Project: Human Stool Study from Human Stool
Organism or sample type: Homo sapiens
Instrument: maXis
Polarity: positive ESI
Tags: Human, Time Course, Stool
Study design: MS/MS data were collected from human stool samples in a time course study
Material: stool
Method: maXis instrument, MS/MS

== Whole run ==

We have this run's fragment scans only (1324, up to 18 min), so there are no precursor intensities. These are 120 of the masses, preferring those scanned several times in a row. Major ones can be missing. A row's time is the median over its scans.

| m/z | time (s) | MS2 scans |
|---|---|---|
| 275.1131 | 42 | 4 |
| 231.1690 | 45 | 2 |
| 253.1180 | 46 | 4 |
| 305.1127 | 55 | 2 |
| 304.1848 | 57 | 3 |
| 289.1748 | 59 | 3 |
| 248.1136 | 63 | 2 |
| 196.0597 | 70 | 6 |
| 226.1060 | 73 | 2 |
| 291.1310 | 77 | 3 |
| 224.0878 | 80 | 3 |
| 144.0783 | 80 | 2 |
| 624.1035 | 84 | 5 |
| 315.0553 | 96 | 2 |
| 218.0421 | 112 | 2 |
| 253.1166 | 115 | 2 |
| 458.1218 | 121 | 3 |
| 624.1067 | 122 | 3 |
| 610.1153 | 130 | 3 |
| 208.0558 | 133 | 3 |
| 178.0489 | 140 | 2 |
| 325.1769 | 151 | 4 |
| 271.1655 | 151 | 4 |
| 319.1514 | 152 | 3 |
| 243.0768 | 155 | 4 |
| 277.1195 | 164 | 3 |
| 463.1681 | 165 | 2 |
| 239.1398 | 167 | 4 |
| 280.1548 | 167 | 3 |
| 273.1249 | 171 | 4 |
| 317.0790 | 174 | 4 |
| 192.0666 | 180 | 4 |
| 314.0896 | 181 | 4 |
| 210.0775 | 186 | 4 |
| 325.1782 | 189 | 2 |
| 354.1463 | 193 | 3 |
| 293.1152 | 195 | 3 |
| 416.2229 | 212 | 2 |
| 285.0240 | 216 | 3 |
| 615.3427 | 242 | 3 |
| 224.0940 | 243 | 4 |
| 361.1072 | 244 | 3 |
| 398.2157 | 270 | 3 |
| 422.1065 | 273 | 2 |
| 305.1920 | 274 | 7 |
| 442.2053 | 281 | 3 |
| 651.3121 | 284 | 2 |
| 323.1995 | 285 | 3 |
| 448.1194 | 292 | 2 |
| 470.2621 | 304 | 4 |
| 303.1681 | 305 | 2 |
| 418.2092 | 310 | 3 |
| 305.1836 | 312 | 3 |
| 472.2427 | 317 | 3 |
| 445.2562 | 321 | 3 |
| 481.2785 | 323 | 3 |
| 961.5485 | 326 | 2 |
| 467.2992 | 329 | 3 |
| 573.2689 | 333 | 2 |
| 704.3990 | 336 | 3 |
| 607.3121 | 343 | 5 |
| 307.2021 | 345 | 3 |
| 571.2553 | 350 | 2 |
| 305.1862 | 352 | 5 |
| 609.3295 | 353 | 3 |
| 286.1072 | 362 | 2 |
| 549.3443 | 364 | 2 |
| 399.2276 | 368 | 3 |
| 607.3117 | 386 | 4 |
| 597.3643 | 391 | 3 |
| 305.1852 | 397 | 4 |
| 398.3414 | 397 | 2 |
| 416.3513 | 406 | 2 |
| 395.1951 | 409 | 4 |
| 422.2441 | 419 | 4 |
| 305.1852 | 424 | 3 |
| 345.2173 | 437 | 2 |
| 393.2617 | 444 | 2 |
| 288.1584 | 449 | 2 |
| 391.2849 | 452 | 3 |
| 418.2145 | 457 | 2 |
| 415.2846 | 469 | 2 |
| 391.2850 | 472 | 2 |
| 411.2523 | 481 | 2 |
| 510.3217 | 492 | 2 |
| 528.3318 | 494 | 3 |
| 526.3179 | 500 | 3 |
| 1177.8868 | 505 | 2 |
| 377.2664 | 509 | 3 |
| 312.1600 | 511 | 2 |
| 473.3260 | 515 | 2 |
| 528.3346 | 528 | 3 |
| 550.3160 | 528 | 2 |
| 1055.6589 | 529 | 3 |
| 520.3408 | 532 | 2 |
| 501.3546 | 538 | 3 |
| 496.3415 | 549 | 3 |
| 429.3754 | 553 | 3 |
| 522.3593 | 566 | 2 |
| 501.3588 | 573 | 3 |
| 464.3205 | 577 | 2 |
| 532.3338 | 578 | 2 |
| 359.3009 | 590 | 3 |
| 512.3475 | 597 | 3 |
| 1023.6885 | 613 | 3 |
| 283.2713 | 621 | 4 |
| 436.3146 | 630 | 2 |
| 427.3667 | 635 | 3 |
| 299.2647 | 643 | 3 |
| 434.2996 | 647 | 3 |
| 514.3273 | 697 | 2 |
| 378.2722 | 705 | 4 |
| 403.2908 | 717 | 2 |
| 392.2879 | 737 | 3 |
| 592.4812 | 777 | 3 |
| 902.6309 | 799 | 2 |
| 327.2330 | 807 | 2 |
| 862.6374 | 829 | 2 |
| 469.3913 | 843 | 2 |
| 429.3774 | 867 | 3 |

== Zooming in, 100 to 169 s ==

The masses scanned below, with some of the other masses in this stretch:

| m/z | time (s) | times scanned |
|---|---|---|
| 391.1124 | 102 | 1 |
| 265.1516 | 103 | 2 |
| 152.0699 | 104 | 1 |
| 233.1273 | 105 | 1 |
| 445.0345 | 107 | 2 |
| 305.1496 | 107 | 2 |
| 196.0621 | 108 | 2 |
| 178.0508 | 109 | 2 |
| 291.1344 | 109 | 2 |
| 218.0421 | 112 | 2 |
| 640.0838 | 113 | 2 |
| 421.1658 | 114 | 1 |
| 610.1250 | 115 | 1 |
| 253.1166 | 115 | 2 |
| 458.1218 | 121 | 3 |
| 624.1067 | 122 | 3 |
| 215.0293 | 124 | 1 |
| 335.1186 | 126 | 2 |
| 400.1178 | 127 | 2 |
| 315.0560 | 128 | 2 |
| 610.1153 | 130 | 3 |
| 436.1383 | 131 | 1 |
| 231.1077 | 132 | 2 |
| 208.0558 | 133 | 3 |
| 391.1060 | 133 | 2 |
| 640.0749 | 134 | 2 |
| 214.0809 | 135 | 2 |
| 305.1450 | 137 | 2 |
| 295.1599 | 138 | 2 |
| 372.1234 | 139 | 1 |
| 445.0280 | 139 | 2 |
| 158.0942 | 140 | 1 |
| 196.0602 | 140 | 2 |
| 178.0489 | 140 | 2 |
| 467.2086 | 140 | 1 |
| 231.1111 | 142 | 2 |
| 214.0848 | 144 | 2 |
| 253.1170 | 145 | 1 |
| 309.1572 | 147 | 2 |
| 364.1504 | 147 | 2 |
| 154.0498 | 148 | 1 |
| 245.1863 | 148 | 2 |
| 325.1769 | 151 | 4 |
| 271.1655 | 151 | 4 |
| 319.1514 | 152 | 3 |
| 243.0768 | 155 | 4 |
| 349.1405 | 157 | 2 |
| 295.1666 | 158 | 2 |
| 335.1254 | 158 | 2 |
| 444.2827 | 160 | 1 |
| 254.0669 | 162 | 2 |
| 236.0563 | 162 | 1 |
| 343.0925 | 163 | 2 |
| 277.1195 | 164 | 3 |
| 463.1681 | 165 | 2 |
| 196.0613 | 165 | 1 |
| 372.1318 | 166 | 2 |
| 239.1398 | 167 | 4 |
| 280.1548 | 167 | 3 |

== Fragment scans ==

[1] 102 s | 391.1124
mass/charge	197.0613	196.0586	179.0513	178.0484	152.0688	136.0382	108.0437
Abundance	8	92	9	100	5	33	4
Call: Ion formula C18H19N2O8+; adduct and structure open. Class: Benzene and substituted derivatives.
Annotated peaks:
196.0586: C9H10NO4+
178.0484: C9H8NO3+
152.0688: C8H10NO2+
136.0382: C7H6NO2+

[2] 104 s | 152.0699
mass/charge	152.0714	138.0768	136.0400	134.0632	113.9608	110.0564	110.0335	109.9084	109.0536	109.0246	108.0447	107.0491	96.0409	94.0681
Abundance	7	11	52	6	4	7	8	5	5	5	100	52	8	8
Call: Ion formula probably C8H10NO2+. A better scan would help confirm this.
Annotated peaks:
152.0714: precursor
136.0400: C7H6NO2+ (loss of CH4)
108.0447: C6H6NO+ (loss of C2H4O)
107.0491: C7H7O+ (loss of CH3NO)

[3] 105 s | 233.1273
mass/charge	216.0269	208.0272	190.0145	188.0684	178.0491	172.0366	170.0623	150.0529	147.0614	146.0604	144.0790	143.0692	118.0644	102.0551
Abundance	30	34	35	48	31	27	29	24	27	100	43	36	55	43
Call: Ion formula probably C13H17N2O2+. Much of the strong signal is not assigned to this ion.

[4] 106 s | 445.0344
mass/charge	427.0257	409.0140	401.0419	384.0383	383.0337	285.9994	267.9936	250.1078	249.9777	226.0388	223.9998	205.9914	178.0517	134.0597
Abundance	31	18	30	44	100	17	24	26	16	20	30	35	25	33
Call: Tentative formulas, best first: C14H18N2NaO9S2+, score 0.22. Precursor loses 2 H2O to 409.0140, CO2 to 401.0419.

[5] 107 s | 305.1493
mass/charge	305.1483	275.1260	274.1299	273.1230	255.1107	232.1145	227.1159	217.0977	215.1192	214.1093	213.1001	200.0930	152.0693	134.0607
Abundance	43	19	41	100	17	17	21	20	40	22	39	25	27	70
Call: Ion formula probably C16H21N2O4+.
Annotated peaks:
305.1483: precursor
273.1230: C15H17N2O3+ (loss of CH4O)
255.1107: C15H15N2O2+
227.1159: C14H15N2O+ (loss of C2H6O3)
217.0977: C12H13N2O2+ (loss of C4H8O2)
215.1192: C13H15N2O+ (loss of C3H6O3)
213.1001: C13H13N2O+ (loss of C3H8O3)
200.0930: C9H14NO4+
152.0693: C8H10NO2+
134.0607: C8H8NO+

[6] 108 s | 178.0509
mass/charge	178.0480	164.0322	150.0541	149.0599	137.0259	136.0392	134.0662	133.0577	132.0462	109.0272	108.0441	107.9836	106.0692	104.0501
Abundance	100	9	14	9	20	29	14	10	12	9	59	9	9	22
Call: Ion formula probably C9H8NO3+.

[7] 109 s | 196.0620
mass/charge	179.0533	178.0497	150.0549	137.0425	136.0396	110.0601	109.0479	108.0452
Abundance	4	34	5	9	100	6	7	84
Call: Ion formula C9H10NO4+; adduct and structure open. Class: Benzene and substituted derivatives.
Annotated peaks:
178.0497: C9H8NO3+ (loss of H2O)
150.0549: C8H8NO2+ (loss of CH2O2)
136.0396: C7H6NO2+ (loss of C2H4O2)
110.0601: C6H8NO+ (loss of C3H2O3)
108.0452: C6H6NO+ (loss of C3H4O3)

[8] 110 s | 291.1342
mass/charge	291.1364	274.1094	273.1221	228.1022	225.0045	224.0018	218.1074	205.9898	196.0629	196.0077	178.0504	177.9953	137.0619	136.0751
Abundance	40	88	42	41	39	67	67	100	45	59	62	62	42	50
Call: Ion formula probably C15H19N2O4+. Much of the strong signal is not assigned to this ion.

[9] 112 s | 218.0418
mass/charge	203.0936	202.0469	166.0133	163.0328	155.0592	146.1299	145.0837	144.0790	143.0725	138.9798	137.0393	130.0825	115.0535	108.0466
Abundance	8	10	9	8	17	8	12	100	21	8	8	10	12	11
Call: Ion formula C9H9NNaO4+; adduct and structure open. Another ion of the same compound would help confirm this. Much of the strong signal is not assigned to this ion.

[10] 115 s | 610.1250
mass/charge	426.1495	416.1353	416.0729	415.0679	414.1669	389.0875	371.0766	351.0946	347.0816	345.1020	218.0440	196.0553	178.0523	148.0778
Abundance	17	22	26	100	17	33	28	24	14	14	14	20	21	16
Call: Tentative formulas, best first: C26H28NO14S+, score 0.12.

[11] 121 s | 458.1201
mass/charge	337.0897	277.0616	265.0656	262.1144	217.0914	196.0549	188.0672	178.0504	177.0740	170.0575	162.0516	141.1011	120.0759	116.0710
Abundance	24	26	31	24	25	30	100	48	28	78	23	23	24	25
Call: Tentative formulas, best first: C21H20N3O9+, score 0.14. Fragments with one fitting formula: 116.0710 C5H10NO2+.

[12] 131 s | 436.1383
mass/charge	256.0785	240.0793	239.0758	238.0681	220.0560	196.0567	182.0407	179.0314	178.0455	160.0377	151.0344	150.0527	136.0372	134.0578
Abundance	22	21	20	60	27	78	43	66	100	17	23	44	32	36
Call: Tentative formulas, best first: C16H26N3O9S+, score 0.09.

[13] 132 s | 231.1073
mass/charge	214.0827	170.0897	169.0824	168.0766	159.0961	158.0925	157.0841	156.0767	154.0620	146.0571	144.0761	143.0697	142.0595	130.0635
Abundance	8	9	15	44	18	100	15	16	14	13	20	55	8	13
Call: Tentative formulas, best first: C8H15N4O4+, score 0.58. The first would be C8H14N4O4 as [M+H]+. Under C8H15N4O4+: assigned ions: 214.0827 C8H12N3O4+, 168.0766 C7H10N3O2+, 158.0925 C6H12N3O2+, 156.0767 C6H10N3O2+, 144.0761 C5H10N3O2+, 142.0595 C5H8N3O2+.

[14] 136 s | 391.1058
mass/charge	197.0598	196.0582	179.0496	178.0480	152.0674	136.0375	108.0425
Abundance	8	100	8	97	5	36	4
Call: The ion at 196.0582 would be the monomer if this is a proton-bound dimer. Tentative formulas, best first: C19H19O9+, score 0.13.

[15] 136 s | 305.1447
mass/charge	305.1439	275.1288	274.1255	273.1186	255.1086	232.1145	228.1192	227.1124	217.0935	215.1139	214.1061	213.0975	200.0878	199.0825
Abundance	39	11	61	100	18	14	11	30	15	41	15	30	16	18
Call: Tentative formulas, best first: C11H21N4O6+, score 0.51. The first would be C11H20N4O6 as [M+H]+. Under C11H21N4O6+: fragments: 273.1186 C10H17N4O5+, 255.1086 C10H15N4O4+, 228.1192 C6H18N3O6+, 227.1124 C9H15N4O3+, 217.0935 C7H13N4O4+, 215.1139 C8H15N4O3+, 214.1061 C10H16NO4+, 213.0975 C8H13N4O3+, 200.0878 C4H14N3O6+, 199.0825 C7H11N4O3+. Precursor loses CH4O to 273.1186.

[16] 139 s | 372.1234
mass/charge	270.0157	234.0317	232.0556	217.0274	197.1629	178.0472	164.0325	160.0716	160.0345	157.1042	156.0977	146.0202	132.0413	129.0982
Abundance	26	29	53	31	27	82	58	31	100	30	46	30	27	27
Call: Tentative formulas, best first: C15H22N3O6S+, score 0.23.

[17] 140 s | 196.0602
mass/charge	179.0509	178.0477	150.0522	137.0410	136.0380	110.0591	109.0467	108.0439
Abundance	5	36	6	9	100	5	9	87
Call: C9H9NO4, [M+H]+: N-Acetyl Mesalazine or an isomer (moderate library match). CC(=O)Nc1ccc(O)c(C(=O)O)c1.
Annotated peaks:
178.0477: C9H8NO3+ (loss of H2O)
136.0380: C7H6NO2+ (loss of C2H4O2)
110.0591: C6H8NO+ (loss of C3H2O3)
108.0439: C6H6NO+ (loss of C3H4O3)

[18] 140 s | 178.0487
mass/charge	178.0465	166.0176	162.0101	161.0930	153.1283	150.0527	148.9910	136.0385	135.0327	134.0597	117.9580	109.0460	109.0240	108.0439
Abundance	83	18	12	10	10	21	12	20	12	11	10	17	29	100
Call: Appears at about the same time as scan 17, and the two masses fit one molecule, C9H9NO4, as [M+H]+ there and [M+H-H2O]+ here. From this scan alone: Tentative formulas, best first: C9H8NO3+, score 0.19. Precursor loses CO to 150.0527, C2H2O to 136.0385.

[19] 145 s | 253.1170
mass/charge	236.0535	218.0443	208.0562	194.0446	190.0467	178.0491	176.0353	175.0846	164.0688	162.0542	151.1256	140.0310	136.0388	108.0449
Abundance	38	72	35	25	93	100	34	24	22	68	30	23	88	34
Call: Precursor loses C3H9N to 194.0446, C3H9NO2 to 162.0542.

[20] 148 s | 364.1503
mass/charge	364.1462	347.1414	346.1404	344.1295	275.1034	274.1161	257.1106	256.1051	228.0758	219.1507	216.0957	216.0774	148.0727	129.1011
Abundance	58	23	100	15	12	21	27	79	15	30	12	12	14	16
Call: Tentative formulas, best first: C17H22N3O6+, score 0.76. The first would be C17H21N3O6 as [M+H]+. Under C17H22N3O6+: assigned ions: 346.1404 C17H20N3O5+, 275.1034 C14H15N2O4+, 274.1161 C14H16N3O3+, 228.0758 C12H10N3O2+, 219.1507 C13H19N2O+, 216.0957 C8H14N3O4+, 216.0774 C11H10N3O2+, 129.1011 C6H13N2O+. Precursor loses H2O to 346.1404.

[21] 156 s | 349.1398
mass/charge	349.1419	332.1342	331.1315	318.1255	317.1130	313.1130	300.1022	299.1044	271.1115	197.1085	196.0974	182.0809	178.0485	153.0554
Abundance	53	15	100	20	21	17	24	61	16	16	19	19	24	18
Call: Ion formula probably C17H21N2O6+.

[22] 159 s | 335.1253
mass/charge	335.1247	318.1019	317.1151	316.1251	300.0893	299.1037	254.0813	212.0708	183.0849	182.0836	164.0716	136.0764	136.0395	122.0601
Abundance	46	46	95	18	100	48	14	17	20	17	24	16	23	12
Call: Ion formula C16H19N2O6+; adduct and structure open.
Annotated peaks:
335.1247: precursor
317.1151: C16H17N2O5+ (loss of H2O)
299.1037: C16H15N2O4+ (loss of 2 H2O)
254.0813: C15H12NO3+
212.0708: C13H10NO2+
164.0716: C9H10NO2+
136.0764: C8H10NO+
136.0395: C7H6NO2+
122.0601: C7H8NO+

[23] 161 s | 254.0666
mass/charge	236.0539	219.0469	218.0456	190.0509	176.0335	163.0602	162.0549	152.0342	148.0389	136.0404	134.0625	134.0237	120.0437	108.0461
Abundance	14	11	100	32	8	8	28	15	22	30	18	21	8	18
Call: Tentatively 5-(3-carboxypropanoylamino)-2-hydroxybenzoic acid, O=C(O)CCC(=O)Nc1ccc(O)c(C(=O)O)c1 (C11H11NO6, [M+H]+). Class: Benzene and substituted derivatives.
Candidates for C11H11NO6 [M+H]+, with the chance of each:
5-(3-carboxypropanoylamino)-2-hydroxybenzoic acid, O=C(O)CCC(=O)Nc1ccc(O)c(C(=O)O)c1, p=64%
other, p=36%
Annotated peaks:
236.0539: C11H10NO5+ (loss of H2O)
218.0456: C11H8NO4+ (loss of 2 H2O)
190.0509: C10H8NO3+ (loss of CH2O2 + H2O)
176.0335: C9H6NO3+ (loss of C2H6O3)
162.0549: C9H8NO2+ (loss of C2H4O4)
152.0342: C7H6NO3+
148.0389: C8H6NO2+
136.0404: C7H6NO2+
134.0237: C7H4NO2+
120.0437: C7H6NO+

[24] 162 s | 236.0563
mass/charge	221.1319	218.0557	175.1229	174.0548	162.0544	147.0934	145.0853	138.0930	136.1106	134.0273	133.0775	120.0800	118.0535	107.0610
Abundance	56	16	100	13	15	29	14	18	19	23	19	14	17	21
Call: Ion formula probably C11H10NO5+. Another ion of the same compound would help confirm this. Much of the strong signal is not assigned to this ion.

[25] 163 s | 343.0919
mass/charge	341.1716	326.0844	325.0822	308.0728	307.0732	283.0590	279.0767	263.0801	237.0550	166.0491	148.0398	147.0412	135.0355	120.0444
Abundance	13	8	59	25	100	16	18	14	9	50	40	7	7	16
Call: Likely formula C17H14N2O6 ([M+H]+, ion C17H15N2O6+).
Annotated peaks:
325.0822: C17H13N2O5+ (loss of H2O)
307.0732: C17H11N2O4+ (loss of 2 H2O)
283.0590: C16H11O5+ (loss of CH4N2O)
279.0767: C16H11N2O3+ (loss of CH2O2 + H2O)
263.0801: C16H11N2O2+ (loss of CH4O4)
237.0550: C15H9O3+
166.0491: C8H8NO3+
148.0398: C8H6NO2+
120.0444: C7H6NO+

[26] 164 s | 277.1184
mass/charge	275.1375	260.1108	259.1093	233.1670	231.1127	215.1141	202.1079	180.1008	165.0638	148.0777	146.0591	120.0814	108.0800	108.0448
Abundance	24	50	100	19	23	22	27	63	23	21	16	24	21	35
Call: Likely formula C14H16N2O4 ([M+H]+, ion C14H17N2O4+).

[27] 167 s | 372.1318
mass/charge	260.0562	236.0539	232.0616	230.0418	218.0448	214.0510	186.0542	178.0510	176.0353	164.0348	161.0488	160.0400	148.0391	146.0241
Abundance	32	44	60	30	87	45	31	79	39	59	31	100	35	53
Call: Likely metal adduct ion.

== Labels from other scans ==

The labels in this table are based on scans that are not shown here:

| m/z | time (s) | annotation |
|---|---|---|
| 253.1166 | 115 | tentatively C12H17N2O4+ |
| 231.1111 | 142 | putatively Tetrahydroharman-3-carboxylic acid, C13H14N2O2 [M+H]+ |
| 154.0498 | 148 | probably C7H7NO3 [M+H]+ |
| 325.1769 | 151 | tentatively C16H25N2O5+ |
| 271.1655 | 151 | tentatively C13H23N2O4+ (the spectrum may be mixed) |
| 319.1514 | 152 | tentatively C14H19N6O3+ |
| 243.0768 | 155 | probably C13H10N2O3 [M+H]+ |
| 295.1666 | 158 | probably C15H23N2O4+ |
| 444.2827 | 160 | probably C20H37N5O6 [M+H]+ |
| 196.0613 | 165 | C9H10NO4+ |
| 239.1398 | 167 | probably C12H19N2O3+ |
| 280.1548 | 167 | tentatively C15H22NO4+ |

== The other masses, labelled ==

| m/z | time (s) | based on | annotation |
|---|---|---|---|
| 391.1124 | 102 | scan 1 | C18H19N2O8+ |
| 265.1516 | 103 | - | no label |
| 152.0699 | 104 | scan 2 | tentatively C8H10NO2+ |
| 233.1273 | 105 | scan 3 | tentatively C13H17N2O2+ (the spectrum may be mixed) |
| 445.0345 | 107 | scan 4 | no label |
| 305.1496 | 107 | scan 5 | tentatively C16H21N2O4+ |
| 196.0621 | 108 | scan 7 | C9H10NO4+ |
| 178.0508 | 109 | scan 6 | tentatively C9H8NO3+ |
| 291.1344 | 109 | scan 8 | tentatively C15H19N2O4+ (the spectrum may be mixed) |
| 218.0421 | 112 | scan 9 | probably C9H9NNaO4+ (the spectrum may be mixed) |
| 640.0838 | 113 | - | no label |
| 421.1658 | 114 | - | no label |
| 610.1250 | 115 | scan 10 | no label |
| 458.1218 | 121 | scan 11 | no label |
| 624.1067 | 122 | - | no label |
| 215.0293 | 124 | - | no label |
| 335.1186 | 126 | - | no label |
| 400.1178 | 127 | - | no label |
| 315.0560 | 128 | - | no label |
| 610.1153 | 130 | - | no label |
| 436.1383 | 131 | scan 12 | no label |
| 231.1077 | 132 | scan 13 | no label |
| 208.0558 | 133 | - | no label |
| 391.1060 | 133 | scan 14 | no label |
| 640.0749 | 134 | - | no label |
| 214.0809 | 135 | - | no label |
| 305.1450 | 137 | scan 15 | no label |
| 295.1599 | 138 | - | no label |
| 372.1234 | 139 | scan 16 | no label |
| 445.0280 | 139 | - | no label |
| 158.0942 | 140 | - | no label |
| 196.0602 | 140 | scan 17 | tentatively N-Acetyl Mesalazine or an isomer, C9H9NO4 [M+H]+ |
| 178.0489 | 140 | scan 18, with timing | probably [M+H-H2O]+ of the molecule that gives 196.0602 (tentatively N-Acetyl Mesalazine or an isomer) |
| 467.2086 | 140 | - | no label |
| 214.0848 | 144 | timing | probably [M+H-NH3]+ of the molecule that gives 231.1111 (putatively Tetrahydroharman-3-carboxylic acid) |
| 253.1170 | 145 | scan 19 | no label |
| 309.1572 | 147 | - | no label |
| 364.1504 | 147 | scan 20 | no label |
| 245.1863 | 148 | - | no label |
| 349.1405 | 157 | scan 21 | tentatively C17H21N2O6+ |
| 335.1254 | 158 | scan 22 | C16H19N2O6+ |
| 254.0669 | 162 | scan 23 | tentatively 5-(3-carboxypropanoylamino)-2-hydroxybenzoic acid, C11H11NO6 [M+H]+ |
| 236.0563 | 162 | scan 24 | tentatively C11H10NO5+ (the spectrum may be mixed) |
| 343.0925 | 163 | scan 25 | probably C17H14N2O6 [M+H]+ |
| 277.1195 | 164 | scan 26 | probably C14H16N2O4 [M+H]+ |
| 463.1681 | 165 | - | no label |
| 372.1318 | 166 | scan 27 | probably a metal adduct ion |

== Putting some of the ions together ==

- At 140 s, 2 masses probably come from one molecule, tentatively N-Acetyl Mesalazine or an isomer (C9H9NO4): 196.0602 [M+H]+ and 178.0489 [M+H-H2O]+.
- At 142 s, 2 masses probably come from one molecule, putatively Tetrahydroharman-3-carboxylic acid (C13H14N2O2): 231.1111 [M+H]+ and 214.0848 [M+H-NH3]+.